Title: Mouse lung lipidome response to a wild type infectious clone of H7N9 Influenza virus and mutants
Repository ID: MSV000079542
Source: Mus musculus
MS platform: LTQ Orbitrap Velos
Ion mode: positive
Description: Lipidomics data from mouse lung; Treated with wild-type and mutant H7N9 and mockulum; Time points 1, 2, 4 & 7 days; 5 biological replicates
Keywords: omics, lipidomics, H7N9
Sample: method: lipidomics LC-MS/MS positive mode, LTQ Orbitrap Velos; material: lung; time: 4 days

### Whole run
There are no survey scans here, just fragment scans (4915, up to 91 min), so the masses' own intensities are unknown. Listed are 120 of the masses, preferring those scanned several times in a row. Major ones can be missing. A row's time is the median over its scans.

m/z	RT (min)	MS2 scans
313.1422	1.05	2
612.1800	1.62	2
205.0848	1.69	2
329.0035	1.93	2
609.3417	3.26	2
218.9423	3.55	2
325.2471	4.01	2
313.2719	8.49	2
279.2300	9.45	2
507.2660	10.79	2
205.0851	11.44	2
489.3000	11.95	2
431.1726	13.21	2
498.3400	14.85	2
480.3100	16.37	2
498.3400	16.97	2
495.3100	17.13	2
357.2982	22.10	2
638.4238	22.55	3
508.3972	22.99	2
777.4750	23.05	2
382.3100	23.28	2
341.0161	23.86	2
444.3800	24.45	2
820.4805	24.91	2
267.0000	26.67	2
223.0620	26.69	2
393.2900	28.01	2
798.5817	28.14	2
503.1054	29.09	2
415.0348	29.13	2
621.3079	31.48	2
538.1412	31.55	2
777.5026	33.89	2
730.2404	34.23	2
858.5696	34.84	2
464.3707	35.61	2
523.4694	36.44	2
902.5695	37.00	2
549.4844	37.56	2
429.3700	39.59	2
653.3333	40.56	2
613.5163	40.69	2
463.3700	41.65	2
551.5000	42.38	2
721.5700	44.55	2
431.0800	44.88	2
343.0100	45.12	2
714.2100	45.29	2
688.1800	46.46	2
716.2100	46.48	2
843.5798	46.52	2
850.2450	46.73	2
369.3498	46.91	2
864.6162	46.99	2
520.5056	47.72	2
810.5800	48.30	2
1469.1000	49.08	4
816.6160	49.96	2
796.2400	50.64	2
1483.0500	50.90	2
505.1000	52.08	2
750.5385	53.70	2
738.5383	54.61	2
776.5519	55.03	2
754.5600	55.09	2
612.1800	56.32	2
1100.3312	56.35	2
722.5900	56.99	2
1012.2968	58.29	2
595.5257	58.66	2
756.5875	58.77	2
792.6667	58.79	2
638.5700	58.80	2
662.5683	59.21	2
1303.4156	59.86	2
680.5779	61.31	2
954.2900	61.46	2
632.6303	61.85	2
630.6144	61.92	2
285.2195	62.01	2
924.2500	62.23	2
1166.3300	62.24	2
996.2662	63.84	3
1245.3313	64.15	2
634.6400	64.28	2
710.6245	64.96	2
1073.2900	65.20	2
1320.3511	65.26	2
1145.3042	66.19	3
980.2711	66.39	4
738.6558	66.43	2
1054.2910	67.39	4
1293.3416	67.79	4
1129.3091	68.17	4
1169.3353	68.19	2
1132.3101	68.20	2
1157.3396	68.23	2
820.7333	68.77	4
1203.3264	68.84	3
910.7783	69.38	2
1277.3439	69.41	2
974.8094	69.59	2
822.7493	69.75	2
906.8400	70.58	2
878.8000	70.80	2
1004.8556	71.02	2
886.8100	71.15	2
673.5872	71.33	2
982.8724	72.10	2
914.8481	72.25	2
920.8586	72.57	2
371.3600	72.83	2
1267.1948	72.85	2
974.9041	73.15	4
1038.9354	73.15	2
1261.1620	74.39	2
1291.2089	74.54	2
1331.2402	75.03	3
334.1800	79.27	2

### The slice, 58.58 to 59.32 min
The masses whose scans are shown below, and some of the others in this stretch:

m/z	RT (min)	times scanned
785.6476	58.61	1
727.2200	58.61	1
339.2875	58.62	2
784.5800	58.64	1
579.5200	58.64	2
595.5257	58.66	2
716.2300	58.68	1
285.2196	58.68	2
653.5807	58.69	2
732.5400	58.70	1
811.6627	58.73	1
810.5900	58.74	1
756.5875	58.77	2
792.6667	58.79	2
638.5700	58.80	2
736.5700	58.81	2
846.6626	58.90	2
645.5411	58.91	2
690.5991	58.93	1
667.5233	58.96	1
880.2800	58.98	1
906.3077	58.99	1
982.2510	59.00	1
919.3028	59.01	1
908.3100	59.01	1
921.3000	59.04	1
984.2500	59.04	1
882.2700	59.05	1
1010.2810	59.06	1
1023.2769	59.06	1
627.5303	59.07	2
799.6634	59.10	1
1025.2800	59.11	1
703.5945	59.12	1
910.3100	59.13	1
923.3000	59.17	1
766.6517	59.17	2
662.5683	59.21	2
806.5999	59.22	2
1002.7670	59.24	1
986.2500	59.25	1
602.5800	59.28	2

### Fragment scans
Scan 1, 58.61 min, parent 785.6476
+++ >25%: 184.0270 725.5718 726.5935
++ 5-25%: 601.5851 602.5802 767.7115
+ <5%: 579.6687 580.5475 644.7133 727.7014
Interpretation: Likely the lipid SM 40:2;O2 (C45H89N2O6P, [M+H]+). This scan alone may not settle the call.
Peak assignments: 725.5718: C42H80NO6P+•; 184.0270: C8H9O3P+•

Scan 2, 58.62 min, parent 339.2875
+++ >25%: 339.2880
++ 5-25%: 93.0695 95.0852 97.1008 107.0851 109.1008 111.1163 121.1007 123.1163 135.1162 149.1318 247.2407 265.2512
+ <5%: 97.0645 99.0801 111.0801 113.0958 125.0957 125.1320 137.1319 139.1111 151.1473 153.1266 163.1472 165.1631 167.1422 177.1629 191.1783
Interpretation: Composition C21H39O3+; not identified further.
Peak assignments: 339.2880: C21H39O3+ (precursor); 265.2512: C18H33O+; 247.2407: C18H31+; 191.1783: C14H23+; 177.1629: C13H21+; 167.1422: C11H19O+; 165.1631: C12H21+; 163.1472: C12H19+; 153.1266: C10H17O+; 151.1473: C11H19+; 149.1318: C11H17+; 139.1111: C9H15O+; 137.1319: C10H17+; 135.1162: C10H15+; 125.1320: C9H17+; 125.0957: C8H13O+; 123.1163: C9H15+; 121.1007: C9H13+; 111.1163: C8H15+; 111.0801: C7H11O+; 109.1008: C8H13+; 107.0851: C8H11+; 99.0801: C6H11O+; 97.1008: C7H13+; 97.0645: C6H9O+; 95.0852: C7H11+; 93.0695: C7H9+

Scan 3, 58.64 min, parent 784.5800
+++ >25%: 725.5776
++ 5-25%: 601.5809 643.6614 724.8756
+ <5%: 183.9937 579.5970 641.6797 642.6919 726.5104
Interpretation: Ion formula probably C44H83NO8P+. This scan alone may not settle the call.

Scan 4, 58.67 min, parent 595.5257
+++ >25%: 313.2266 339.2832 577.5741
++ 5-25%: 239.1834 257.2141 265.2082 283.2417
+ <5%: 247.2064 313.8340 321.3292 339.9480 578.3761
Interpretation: Ion formula probably C37H71O5+. Much of the strong signal is not assigned to this ion.

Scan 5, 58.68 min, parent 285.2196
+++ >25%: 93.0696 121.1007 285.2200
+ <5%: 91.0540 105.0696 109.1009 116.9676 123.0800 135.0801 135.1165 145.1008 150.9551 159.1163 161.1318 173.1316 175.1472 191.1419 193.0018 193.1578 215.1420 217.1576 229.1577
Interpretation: Composition C20H29O+; not identified further. Class: Prenol lipids.
Peak assignments: 285.2200: C20H29O+ (precursor); 121.1007: C9H13+; 93.0696: C7H9+

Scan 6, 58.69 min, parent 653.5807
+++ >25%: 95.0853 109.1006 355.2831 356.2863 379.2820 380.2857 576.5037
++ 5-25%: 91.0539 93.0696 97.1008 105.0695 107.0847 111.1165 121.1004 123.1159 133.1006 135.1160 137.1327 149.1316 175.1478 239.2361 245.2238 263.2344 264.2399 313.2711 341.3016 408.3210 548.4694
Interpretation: Low-mass fragments fit 149.1316 C11H17+, 137.1327 C10H17+, 135.1160 C10H15+, 133.1006 C10H13+, 123.1159 C9H15+, 121.1004 C9H13+, 111.1165 C8H15+, 109.1006 C8H13+, 107.0847 C8H11+, 105.0695 C8H9+, 97.1008 C7H13+, 95.0853 C7H11+, 93.0696 C7H9+, 91.0539 C7H7+. Commonly read as 91.0539 (benzyl or tropylium), though other structures fit. No formula scored well. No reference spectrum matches.

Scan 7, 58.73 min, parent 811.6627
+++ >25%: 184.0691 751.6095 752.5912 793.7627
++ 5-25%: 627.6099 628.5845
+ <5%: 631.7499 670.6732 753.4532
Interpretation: Ion formula probably C48H91O9+. This ion alone may not settle the call. Much of the strong signal is not assigned to this ion.

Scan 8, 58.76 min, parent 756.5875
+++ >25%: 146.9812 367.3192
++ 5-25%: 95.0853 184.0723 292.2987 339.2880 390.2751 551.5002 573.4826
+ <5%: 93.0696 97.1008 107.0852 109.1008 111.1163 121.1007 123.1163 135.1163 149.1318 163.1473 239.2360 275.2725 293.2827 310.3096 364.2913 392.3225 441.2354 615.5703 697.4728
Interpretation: Composition C43H83NO7P+; not identified further. Class: Glycerophospholipids.
Peak assignments: 573.4826: C37H65O4+; 551.5002: C35H67O4+; 390.2751: C20H41NO4P+; 367.3192: C23H43O3+; 339.2880: C21H39O3+; 292.2987: C20H38N+; 184.0723: C5H15NO4P+; 109.1008: C8H13+; 97.1008: C7H13+; 95.0853: C7H11+

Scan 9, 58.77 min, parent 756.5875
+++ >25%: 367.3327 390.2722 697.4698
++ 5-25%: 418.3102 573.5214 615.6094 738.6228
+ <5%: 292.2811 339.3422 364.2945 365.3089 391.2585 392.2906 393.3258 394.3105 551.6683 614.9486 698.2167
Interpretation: Composition C43H83NO7P+; not identified further. This scan alone may not settle the call. Much of the strong signal is not assigned to this ion.

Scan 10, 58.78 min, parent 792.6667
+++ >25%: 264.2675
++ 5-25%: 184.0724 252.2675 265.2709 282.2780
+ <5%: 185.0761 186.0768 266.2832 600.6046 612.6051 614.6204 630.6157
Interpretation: Ion C48H90NO7+, likely [M+H-H2O]+ of C48H91NO8; structure open. Class: Sphingolipids.
Peak assignments: 614.6204: C42H80NO+; 282.2780: C18H36NO+; 264.2675: C18H34N+; 252.2675: C17H34N+

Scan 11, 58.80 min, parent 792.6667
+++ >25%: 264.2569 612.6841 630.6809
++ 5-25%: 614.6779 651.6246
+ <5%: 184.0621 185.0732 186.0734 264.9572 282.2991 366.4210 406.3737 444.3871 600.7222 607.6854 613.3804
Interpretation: Composition C48H90NO7+; not identified further. This scan alone may not settle the call. Much of the strong signal is not assigned to this ion.

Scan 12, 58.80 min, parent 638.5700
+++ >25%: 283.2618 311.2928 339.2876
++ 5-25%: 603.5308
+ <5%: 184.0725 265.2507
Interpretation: [M+NH4]+ of DG 18:1_18:1, C39H72O5 (rule-based lipid annotation).
Peak assignments: 603.5308: C39H71O4+; 339.2876: C21H39O3+; 311.2928: C20H39O2+; 283.2618: C18H35O2+

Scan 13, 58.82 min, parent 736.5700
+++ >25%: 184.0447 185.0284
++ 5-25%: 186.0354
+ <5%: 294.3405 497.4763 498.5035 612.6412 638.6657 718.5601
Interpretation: Formula candidates: C40H82NO8S+ 0.08. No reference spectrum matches.

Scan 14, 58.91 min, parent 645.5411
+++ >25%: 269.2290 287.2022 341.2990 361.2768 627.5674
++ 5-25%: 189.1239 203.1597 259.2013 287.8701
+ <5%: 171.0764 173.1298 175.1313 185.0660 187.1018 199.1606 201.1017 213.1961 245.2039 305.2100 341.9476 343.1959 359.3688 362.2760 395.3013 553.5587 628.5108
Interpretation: Ion formula probably C41H73O5+.

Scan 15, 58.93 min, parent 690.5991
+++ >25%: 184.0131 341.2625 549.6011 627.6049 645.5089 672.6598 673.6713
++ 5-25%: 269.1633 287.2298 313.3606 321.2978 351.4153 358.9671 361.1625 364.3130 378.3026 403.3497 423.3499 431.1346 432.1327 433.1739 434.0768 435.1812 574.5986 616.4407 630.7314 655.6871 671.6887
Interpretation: Ion formula probably C43H80NO5+. Much of the strong signal is not assigned to this ion.

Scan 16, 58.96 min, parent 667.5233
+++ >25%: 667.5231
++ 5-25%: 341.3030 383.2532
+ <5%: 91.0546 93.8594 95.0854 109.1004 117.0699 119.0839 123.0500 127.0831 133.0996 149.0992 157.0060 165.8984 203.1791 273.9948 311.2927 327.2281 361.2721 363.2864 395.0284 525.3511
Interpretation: Ion formula probably C41H72NaO5+.
Peak assignments: 667.5231: C41H72NaO5+ (precursor); 525.3511: C31H50NaO5+; 383.2532: C23H36NaO3+; 361.2721: C23H37O3+; 341.3030: C21H41O3+; 327.2281: C20H32NaO2+; 311.2927: C20H39O2+; 203.1791: C15H23+; 133.0996: C10H13+; 117.0699: C9H9+; 109.1004: C8H13+; 95.0854: C7H11+; 91.0546: C7H7+

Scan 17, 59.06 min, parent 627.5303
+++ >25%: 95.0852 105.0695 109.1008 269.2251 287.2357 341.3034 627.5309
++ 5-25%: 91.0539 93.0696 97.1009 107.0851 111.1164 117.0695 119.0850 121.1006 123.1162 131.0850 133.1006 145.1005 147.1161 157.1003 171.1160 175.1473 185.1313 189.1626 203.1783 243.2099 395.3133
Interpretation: Ion formula probably C41H71O4+.
Peak assignments: 627.5309: C41H71O4+ (precursor); 395.3133: C24H43O4+; 341.3034: C21H41O3+; 287.2357: C20H31O+; 269.2251: C20H29+; 243.2099: C18H27+; 203.1783: C15H23+; 189.1626: C14H21+; 185.1313: C14H17+; 175.1473: C13H19+; 171.1160: C13H15+; 157.1003: C12H13+; 147.1161: C11H15+; 145.1005: C11H13+; 133.1006: C10H13+; 131.0850: C10H11+; 123.1162: C9H15+; 121.1006: C9H13+; 119.0850: C9H11+; 117.0695: C9H9+; 111.1164: C8H15+; 109.1008: C8H13+; 107.0851: C8H11+; 105.0695: C8H9+; 97.1009: C7H13+; 95.0852: C7H11+; 93.0696: C7H9+; 91.0539: C7H7+

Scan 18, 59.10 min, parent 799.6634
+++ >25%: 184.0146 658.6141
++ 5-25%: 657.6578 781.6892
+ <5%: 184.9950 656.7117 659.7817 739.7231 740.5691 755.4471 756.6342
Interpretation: Ion C46H92N2O6P+, likely [M+H]+ of C46H91N2O6P; structure open. This scan alone may not settle the call.
Peak assignments: 184.0146: C7H7NO3P+

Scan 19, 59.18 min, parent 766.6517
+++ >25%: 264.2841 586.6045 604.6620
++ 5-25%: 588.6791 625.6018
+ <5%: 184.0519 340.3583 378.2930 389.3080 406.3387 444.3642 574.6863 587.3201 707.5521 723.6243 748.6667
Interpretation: Composition C46H88NO7+; not identified further. This scan alone may not settle the call.

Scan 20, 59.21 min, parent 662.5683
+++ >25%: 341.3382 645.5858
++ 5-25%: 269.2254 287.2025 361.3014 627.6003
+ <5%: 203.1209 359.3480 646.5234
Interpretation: Ion formula probably C41H76NO5+. Much of the strong signal is not assigned to this ion.

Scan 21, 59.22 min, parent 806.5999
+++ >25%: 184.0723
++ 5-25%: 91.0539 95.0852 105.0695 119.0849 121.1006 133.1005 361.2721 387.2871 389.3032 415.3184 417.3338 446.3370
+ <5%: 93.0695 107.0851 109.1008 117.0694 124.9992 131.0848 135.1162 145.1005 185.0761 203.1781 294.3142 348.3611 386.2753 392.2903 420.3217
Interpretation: Ion formula probably C47H85NO7P+.
Peak assignments: 446.3370: C24H49NO4P+; 417.3338: C27H45O3+; 415.3184: C27H43O3+; 392.2903: C20H43NO4P+; 389.3032: C25H41O3+; 387.2871: C25H39O3+; 361.2721: C23H37O3+; 348.3611: C24H46N+; 203.1781: C15H23+; 184.0723: C5H15NO4P+; 133.1005: C10H13+; 131.0848: C10H11+; 121.1006: C9H13+; 119.0849: C9H11+; 107.0851: C8H11+; 105.0695: C8H9+; 95.0852: C7H11+; 93.0695: C7H9+; 91.0539: C7H7+

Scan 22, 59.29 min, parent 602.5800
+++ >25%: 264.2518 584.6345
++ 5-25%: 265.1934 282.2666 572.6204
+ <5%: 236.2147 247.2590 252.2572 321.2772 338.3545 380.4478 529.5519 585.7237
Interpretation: Composition C40H76NO2+; not identified further. This scan alone may not settle the call. Much of the strong signal is not assigned to this ion.

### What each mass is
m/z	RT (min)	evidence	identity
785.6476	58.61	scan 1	likely SM 40:2;O2, C45H89N2O6P [M+H]+
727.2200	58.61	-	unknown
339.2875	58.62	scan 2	C21H39O3+
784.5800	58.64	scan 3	tentatively C44H83NO8P+
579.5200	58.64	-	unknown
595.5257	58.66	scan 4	tentatively C37H71O5+ (the spectrum may be mixed)
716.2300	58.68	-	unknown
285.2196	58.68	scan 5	C20H29O+
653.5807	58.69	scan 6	unknown
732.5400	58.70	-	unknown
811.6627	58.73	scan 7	tentatively C48H91O9+ (the spectrum may be mixed)
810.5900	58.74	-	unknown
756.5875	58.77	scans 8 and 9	C43H83NO7P+
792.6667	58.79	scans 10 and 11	probably C48H91NO8 [M+H-H2O]+
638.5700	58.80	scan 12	DG 18:1_18:1, C39H72O5 [M+NH4]+
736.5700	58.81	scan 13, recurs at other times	unknown (perhaps background, or a peak's tail)
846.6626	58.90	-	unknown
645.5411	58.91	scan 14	tentatively C41H73O5+
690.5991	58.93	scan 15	tentatively C43H80NO5+ (the spectrum may be mixed)
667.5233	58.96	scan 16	tentatively C41H72NaO5+
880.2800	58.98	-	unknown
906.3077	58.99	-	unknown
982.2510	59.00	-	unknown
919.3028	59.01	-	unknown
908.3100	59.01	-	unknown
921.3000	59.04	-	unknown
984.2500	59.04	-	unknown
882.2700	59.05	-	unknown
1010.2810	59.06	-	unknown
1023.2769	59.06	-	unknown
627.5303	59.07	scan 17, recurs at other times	tentatively C41H71O4+ (perhaps background, or a peak's tail)
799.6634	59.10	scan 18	probably C46H91N2O6P [M+H]+
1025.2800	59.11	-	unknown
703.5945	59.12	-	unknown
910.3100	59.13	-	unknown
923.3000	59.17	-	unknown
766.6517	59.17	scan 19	probably C46H88NO7+
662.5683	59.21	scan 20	tentatively C41H76NO5+ (the spectrum may be mixed)
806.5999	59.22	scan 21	tentatively C47H85NO7P+
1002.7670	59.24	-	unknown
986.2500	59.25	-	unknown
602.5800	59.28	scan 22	probably C40H76NO2+ (the spectrum may be mixed)